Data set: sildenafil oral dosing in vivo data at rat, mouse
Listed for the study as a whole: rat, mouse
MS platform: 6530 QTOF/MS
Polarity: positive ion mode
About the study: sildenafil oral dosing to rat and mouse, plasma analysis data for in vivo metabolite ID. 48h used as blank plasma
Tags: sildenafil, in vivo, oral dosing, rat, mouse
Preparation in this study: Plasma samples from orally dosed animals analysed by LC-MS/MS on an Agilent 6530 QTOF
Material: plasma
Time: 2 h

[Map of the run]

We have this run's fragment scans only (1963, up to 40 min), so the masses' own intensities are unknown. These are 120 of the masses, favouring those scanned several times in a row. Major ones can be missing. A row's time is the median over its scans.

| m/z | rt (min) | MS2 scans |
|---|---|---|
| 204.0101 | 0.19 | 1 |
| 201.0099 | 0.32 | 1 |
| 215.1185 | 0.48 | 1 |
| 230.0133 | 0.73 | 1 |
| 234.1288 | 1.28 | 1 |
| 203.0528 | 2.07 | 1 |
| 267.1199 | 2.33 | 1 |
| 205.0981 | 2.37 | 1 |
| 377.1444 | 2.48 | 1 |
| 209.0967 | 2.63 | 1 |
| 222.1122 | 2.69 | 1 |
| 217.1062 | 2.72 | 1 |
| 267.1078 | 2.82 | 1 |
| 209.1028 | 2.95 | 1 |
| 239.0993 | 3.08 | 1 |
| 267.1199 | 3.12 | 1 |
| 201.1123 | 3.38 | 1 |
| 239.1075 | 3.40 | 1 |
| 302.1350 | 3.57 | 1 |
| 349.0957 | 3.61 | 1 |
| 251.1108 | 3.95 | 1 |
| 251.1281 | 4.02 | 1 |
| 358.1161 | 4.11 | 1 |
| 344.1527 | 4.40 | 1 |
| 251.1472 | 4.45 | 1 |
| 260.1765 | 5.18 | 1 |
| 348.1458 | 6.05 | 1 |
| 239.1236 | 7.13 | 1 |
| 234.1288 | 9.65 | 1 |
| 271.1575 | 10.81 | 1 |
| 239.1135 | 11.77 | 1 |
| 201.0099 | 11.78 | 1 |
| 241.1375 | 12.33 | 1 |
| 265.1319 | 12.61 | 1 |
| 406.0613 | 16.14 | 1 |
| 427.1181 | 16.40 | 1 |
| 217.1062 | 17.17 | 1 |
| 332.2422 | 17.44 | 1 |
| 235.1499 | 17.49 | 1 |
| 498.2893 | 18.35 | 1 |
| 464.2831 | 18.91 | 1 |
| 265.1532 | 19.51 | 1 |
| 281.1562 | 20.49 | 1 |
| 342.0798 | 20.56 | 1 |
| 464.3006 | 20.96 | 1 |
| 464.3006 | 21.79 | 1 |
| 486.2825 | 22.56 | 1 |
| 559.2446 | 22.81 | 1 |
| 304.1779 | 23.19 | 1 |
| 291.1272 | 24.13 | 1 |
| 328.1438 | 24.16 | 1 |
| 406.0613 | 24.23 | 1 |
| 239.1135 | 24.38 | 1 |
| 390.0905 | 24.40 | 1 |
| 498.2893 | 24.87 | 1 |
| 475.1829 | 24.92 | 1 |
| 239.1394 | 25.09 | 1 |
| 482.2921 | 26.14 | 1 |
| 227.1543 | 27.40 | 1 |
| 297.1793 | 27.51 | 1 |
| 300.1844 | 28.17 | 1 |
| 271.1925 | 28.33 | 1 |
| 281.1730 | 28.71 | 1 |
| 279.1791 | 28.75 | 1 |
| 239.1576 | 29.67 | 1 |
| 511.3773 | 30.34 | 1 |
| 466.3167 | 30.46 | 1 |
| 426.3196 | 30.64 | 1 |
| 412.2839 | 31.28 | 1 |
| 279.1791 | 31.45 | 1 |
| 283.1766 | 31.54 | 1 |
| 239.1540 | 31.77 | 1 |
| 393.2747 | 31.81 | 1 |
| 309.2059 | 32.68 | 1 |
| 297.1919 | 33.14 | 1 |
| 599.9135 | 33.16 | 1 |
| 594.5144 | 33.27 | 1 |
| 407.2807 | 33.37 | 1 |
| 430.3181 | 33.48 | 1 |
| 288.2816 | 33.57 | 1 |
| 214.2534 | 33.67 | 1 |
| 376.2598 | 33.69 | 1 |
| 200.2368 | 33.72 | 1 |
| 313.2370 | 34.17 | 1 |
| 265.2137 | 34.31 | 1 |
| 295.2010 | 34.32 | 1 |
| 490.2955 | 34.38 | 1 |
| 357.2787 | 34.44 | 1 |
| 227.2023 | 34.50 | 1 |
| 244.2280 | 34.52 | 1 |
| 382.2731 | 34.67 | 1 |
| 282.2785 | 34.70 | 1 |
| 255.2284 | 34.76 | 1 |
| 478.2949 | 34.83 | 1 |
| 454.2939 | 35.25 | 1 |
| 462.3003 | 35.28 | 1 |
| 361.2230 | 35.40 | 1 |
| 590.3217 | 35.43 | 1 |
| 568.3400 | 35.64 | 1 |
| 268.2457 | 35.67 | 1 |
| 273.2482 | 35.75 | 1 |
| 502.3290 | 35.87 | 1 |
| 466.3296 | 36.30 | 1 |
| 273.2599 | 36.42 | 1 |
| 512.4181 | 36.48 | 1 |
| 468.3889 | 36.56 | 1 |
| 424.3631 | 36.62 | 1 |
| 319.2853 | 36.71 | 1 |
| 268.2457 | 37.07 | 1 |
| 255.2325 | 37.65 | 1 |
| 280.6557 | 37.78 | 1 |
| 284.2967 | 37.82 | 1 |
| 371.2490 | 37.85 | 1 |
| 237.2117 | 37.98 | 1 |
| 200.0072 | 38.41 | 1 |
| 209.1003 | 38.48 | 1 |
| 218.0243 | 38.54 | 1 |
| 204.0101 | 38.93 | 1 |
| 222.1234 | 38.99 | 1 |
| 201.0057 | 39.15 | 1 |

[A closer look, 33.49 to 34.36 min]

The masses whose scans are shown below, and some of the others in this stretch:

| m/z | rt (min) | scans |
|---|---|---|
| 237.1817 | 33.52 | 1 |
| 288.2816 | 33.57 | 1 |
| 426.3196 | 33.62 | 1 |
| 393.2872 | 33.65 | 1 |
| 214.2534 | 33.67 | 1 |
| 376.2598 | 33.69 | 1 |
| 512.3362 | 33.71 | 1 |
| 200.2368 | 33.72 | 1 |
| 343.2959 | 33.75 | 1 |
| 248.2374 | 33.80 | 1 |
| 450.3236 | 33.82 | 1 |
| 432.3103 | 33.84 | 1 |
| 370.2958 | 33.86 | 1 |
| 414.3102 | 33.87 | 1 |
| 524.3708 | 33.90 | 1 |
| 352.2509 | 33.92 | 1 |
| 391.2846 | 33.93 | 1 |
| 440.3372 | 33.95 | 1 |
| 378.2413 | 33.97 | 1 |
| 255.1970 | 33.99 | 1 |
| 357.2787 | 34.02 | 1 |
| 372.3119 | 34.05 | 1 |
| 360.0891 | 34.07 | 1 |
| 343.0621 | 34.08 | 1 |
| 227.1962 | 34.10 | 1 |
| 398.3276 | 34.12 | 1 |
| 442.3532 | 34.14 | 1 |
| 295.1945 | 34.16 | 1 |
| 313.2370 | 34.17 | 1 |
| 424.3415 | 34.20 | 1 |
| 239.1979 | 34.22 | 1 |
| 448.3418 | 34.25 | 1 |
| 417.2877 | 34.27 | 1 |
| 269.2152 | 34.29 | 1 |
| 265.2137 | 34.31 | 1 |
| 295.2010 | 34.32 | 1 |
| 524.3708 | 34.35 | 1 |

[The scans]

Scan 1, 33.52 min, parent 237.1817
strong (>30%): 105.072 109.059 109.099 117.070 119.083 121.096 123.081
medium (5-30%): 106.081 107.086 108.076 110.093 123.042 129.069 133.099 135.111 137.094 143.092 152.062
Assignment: No annotation.

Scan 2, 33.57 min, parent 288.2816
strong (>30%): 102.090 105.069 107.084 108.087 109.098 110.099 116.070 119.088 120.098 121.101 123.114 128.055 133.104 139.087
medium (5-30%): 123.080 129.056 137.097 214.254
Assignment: No confident match or formula.

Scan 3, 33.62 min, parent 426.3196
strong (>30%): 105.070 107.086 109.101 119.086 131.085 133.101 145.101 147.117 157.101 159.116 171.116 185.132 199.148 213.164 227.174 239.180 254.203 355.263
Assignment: Neutral formula C24H40O5 ([M+NH4]+); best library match cholic acid, SMILES CC(CCC(=O)O)C1CCC2C3C(O)CC4CC(O)CCC4(C)C3CC(O)C12C. Compound class: Lipids and lipid-like molecules > Steroids and steroid derivatives.
Assigned peaks:
  105.070 C8H9+
  107.086 C8H11+
  109.101 C8H13+
  119.086 C9H11+
  131.085 C10H11+
  133.101 C10H13+
  145.101 C11H13+
  147.117 C11H15+
  157.101 C12H13+
  159.116 C12H15+
  185.132 C14H17+
  199.148 C15H19+
  213.164 C16H21+
  355.263 C24H35O2+

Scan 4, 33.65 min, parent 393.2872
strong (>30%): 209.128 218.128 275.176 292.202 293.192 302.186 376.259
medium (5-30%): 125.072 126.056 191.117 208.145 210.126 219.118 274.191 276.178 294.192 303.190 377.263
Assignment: [M+NH4]+ of C21H33N3O3; a weak lead is CC(C)(C)C(=O)Nc1cc(NC(=O)C(C)(C)C)cc(NC(=O)C(C)(C)C)c1 or something close to it. (p = 0.51).
Structure candidates for C21H33N3O3 [M+NH4]+, most likely first:
  CC(C)(C)C(=O)Nc1cc(NC(=O)C(C)(C)C)cc(NC(=O)C(C)(C)C)c1, p=0.28
  none of these, p=0.72
Assigned peaks:
  125.072 C6H9N2O+
  126.056 C6H8NO2+
  191.117 C11H15N2O+
  208.145 C11H18N3O+ (C10H19NO2 lost)
  209.128 C11H17N2O2+ (C10H20N2O lost)
  210.126 C12H18O3+•
  218.128 C12H16N3O+ (C9H21NO2 lost)
  274.191 C16H24N3O+ (C5H13NO2 lost)
  275.176 C16H23N2O2+ (C5H14N2O lost)
  292.202 C16H26N3O2+ (C5H11NO lost)
  302.186 C19H26O3+•
  376.259 C21H34N3O3+ (NH3 lost)

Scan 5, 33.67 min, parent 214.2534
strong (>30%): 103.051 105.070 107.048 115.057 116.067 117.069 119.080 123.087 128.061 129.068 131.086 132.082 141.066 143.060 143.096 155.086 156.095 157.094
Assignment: Tentative composition C14H32N+. Some main peaks are unassigned, so the spectrum may be mixed.

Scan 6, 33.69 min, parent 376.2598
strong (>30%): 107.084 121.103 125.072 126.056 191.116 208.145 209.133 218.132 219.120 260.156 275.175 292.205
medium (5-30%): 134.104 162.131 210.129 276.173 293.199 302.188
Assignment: Appears at about the same time as scan 4, and together they fit one molecule, C21H33N3O3, as [M+NH4]+ there and [M+H]+ here. That would make the ion C21H34N3O3+.

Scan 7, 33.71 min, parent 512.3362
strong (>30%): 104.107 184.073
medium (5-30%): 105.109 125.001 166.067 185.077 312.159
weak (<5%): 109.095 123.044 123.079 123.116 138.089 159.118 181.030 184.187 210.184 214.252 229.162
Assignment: Tentatively the lipid LPC 16:0;O (C24H50NO8P, [M+H]+). (p = 0.93).
Assigned peaks:
  104.107 C5H14NO+
  125.001 C2H6O4P+
  184.073 C5H15NO4P+
  312.159 C12H27NO6P+

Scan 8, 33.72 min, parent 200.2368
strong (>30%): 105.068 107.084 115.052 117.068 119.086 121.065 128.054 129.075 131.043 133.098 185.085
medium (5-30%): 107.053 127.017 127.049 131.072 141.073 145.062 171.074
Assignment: Unassigned.

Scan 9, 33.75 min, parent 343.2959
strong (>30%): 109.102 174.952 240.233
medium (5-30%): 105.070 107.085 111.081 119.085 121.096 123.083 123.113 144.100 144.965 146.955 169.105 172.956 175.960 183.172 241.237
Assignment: Tentative composition C19H39N2O3+.

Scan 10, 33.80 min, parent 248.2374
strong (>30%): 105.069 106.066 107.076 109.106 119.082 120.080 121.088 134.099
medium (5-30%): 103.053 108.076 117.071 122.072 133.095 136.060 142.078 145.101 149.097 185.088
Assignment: Tentative composition C17H30N+. Some main peaks are unassigned, so the spectrum may be mixed.

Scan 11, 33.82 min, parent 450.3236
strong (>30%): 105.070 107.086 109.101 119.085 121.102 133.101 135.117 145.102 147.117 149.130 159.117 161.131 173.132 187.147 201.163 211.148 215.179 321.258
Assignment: [M+H]+ of C26H43NO5; a weak lead is glycodeoxycholic acid, CC(CCC(=O)NCC(=O)O)C1CCC2C3CCC4CC(O)CCC4(C)C3CC(O)C12C or something close to it. (p = 0.69). Likely class: Steroids and steroid derivatives.
Structure candidates for C26H43NO5 [M+H]+, most likely first:
  glycodeoxycholic acid, CC(CCC(=O)NCC(=O)O)C1CCC2C3CCC4CC(O)CCC4(C)C3CC(O)C12C, p=0.17
  none of these, p=0.83
Assigned peaks:
  105.070 C8H9+
  107.086 C8H11+
  109.101 C8H13+
  119.085 C9H11+
  121.102 C9H13+
  133.101 C10H13+
  135.117 C10H15+
  145.102 C11H13+
  147.117 C11H15+
  159.117 C12H15+
  173.132 C13H17+
  201.163 C15H21+
  211.148 C16H19+
  215.179 C16H23+
  321.258 C24H33+

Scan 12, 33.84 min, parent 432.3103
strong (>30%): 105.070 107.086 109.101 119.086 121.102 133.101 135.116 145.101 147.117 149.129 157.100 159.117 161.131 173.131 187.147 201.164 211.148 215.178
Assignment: Elutes with scan 11, and the two masses fit one molecule, C26H43NO5, as [M+H]+ there and [M+H-H2O]+ here. That would make the ion C26H42NO4+.
Structure candidates for C26H43NO5 [M+H-H2O]+, most likely first:
  glycodeoxycholic acid, CC(CCC(=O)NCC(=O)O)C1CCC2C3CCC4CC(O)CCC4(C)C3CC(O)C12C, p=0.08
  Glycoursodeoxycholic acid, CC(CCC(=O)NCC(=O)O)C1CCC2C3C(O)CC4CC(O)CCC4(C)C3CCC12C, p=0.04
  Glycohyodeoxycholic acid, CC(CCC(=O)NCC(=O)O)C1CCC2C3CC(O)C4CC(O)CCC4(C)C3CCC12C, p=0.03
  none of these, p=0.85
Assigned peaks:
  105.070 C8H9+
  107.086 C8H11+
  109.101 C8H13+
  119.086 C9H11+
  121.102 C9H13+
  133.101 C10H13+
  135.116 C10H15+
  145.101 C11H13+
  147.117 C11H15+
  159.117 C12H15+
  187.147 C14H19+
  201.164 C15H21+
  211.148 C16H19+

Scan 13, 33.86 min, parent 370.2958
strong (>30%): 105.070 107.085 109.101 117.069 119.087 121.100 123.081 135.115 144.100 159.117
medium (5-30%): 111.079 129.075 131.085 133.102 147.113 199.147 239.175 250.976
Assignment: Ion C21H40NO4+, likely [M+NH4]+ of C21H36O4; structure open. (p = 0.84).
Assigned peaks:
  105.070 C8H9+
  107.085 C8H11+
  109.101 C8H13+
  111.079 C7H11O+
  117.069 C9H9+
  119.087 C9H11+
  131.085 C10H11+
  133.102 C10H13+
  159.117 C12H15+

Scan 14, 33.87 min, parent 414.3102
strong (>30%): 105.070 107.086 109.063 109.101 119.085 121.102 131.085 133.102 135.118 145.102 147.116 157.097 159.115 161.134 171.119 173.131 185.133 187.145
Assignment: Small ions: 161.134 C12H17+, 145.102 C11H13+, 133.102 C10H13+, 131.085 C10H11+, 121.102 C9H13+, 119.085 C9H11+, 109.101 C8H13+, 107.086 C8H11+, 105.070 C8H9+.

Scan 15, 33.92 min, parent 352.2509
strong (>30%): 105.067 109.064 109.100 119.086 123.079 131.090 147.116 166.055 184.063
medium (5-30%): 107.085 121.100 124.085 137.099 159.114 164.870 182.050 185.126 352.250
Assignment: Tentative composition C20H34NO4+. Some main peaks are unassigned, so the spectrum may be mixed.

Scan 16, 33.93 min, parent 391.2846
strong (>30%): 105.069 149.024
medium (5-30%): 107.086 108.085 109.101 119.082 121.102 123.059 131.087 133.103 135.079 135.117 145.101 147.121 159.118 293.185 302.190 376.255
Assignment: Tentative composition C24H39O4+. (p = 0.89).
Assigned peaks:
  107.086 C8H11+
  109.101 C8H13+
  121.102 C9H13+
  135.117 C10H15+
  145.101 C11H13+
  149.024 C8H5O3+
  159.118 C12H15+

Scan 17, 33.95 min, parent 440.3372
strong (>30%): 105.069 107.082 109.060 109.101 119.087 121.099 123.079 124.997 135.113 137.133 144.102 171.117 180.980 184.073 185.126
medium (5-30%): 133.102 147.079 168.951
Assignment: Small ions: 171.117 C13H15+, 144.102 C7H14NO2+, 137.133 C10H17+, 133.102 C10H13+, 119.087 C9H11+, 109.101 C8H13+, 105.069 C8H9+.

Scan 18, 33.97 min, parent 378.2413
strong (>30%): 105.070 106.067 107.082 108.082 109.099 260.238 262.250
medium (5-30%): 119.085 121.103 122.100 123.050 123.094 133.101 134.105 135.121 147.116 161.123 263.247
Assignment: Tentative composition C18H37NO5P+.

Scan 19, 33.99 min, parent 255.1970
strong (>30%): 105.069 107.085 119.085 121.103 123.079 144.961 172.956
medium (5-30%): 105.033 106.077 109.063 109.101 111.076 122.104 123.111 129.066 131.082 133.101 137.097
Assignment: Small ions: 137.097 C9H13O+, 109.101 C8H13+, 107.085 C8H11+.

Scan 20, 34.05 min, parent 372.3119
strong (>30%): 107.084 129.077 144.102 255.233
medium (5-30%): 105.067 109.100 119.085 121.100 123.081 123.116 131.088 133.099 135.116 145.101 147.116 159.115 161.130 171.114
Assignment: Tentative composition C21H42NO4+. This scan alone may not settle the call.

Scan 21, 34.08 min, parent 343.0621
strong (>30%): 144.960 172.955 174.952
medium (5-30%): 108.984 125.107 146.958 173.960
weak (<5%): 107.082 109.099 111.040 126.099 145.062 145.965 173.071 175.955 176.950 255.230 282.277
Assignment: Reads as inorganic or metal-containing ion. (p = 0.80)

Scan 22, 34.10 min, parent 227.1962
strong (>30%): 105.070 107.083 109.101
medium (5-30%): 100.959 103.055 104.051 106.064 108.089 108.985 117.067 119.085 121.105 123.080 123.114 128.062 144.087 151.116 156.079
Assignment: Unassigned.

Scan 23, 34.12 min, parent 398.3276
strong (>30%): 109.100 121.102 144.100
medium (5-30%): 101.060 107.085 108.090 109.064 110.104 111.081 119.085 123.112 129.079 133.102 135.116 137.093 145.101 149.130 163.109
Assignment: Composition C23H44NO4+; not identified further.

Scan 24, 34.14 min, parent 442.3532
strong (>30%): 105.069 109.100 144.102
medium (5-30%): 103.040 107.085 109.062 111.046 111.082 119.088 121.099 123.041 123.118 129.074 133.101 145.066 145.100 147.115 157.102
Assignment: Tentative composition C25H48NO5+. This scan alone may not settle the call. (p = 0.80).
Assigned peaks:
  103.040 C4H7O3+
  107.085 C8H11+
  109.100 C8H13+
  123.118 C9H15+
  133.101 C10H13+
  144.102 C7H14NO2+
  145.066 C10H9O+
  157.102 C12H13+

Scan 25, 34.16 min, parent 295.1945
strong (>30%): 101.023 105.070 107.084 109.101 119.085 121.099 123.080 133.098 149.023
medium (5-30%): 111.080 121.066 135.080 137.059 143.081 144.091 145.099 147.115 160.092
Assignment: Candidate ion formulas, none certain: C14H31O4S+ 0.15. Small ions: 119.085 C9H11+, 109.101 C8H13+, 105.070 C8H9+.

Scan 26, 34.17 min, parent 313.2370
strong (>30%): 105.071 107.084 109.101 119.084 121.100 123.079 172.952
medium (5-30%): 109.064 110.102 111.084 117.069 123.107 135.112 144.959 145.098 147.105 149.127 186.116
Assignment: Tentative composition C18H33O4+. This scan alone may not settle the call.

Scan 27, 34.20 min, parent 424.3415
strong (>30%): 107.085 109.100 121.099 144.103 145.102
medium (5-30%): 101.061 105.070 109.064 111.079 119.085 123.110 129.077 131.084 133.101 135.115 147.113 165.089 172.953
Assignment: Tentative composition C25H46NO4+. This scan alone may not settle the call.

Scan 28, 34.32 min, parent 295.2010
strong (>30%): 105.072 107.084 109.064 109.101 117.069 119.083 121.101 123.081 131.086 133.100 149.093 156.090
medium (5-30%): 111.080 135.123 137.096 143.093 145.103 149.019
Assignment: Candidate ion formulas, none certain: C16H27N2O3+ 0.14. Small ions: 131.086 C10H11+, 121.101 C9H13+, 109.101 C8H13+.

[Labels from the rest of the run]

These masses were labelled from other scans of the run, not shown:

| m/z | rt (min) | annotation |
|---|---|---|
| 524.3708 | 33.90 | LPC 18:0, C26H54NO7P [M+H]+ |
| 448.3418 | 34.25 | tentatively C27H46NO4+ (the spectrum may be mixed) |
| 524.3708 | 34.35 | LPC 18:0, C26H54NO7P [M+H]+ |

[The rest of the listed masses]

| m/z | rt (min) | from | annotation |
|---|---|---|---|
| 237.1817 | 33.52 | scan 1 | unknown |
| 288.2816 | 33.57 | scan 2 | unknown |
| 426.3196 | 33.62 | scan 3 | putatively cholic acid, C24H40O5 [M+NH4]+ |
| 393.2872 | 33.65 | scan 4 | tentatively CC(C)(C)C(=O)Nc1cc(NC(=O)C(C)(C)C)cc(NC(=O)C(C)(C)C)c1 or an isomer, C21H33N3O3 [M+NH4]+, usually a lab contaminant |
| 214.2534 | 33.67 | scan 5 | tentatively C14H32N+ (the spectrum may be mixed) |
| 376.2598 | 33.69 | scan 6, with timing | probably [M+H]+ of the molecule that gives 393.2872 (C21H33N3O3), usually a lab contaminant |
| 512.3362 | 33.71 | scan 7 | tentatively LPC 16:0;O, C24H50NO8P [M+H]+ |
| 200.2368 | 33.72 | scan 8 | unknown |
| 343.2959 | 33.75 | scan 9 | tentatively C19H39N2O3+ |
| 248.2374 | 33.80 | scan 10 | tentatively C17H30N+ (the spectrum may be mixed) |
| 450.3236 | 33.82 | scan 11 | tentatively glycodeoxycholic acid or an isomer, C26H43NO5 [M+H]+ |
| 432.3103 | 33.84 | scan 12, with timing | probably [M+H-H2O]+ of the molecule that gives 450.3236 (tentatively glycodeoxycholic acid or an isomer) |
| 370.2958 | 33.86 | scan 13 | probably C21H36O4 [M+NH4]+ |
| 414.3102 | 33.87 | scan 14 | unknown |
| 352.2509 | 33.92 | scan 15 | tentatively C20H34NO4+ (the spectrum may be mixed) |
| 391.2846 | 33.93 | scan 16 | tentatively C24H39O4+ |
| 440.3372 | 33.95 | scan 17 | unknown |
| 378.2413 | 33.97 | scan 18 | tentatively C18H37NO5P+ |
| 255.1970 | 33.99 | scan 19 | unknown |
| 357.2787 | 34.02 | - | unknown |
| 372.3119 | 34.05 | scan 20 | tentatively C21H42NO4+ |
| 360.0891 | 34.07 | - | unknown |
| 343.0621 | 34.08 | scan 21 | probably an inorganic or metal-containing ion |
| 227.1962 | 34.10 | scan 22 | unknown |
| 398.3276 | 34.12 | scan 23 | probably C23H44NO4+ |
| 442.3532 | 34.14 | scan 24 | tentatively C25H48NO5+ |
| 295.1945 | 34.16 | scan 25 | unknown |
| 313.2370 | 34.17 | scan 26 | tentatively C18H33O4+ |
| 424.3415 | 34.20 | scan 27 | tentatively C25H46NO4+ |
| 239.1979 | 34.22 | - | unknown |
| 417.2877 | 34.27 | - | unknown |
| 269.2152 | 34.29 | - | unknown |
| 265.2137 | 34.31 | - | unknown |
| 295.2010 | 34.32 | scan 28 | unknown |

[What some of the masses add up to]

- At 33.65 min, 2 masses probably come from one molecule, tentatively CC(C)(C)C(=O)Nc1cc(NC(=O)C(C)(C)C)cc(NC(=O)C(C)(C)C)c1 or an isomer (C21H33N3O3), usually a lab contaminant: 393.2872 [M+NH4]+ and 376.2598 [M+H]+.
- At 33.82 min, 2 masses probably come from one molecule, tentatively glycodeoxycholic acid or an isomer (C26H43NO5): 450.3236 [M+H]+ and 432.3103 [M+H-H2O]+.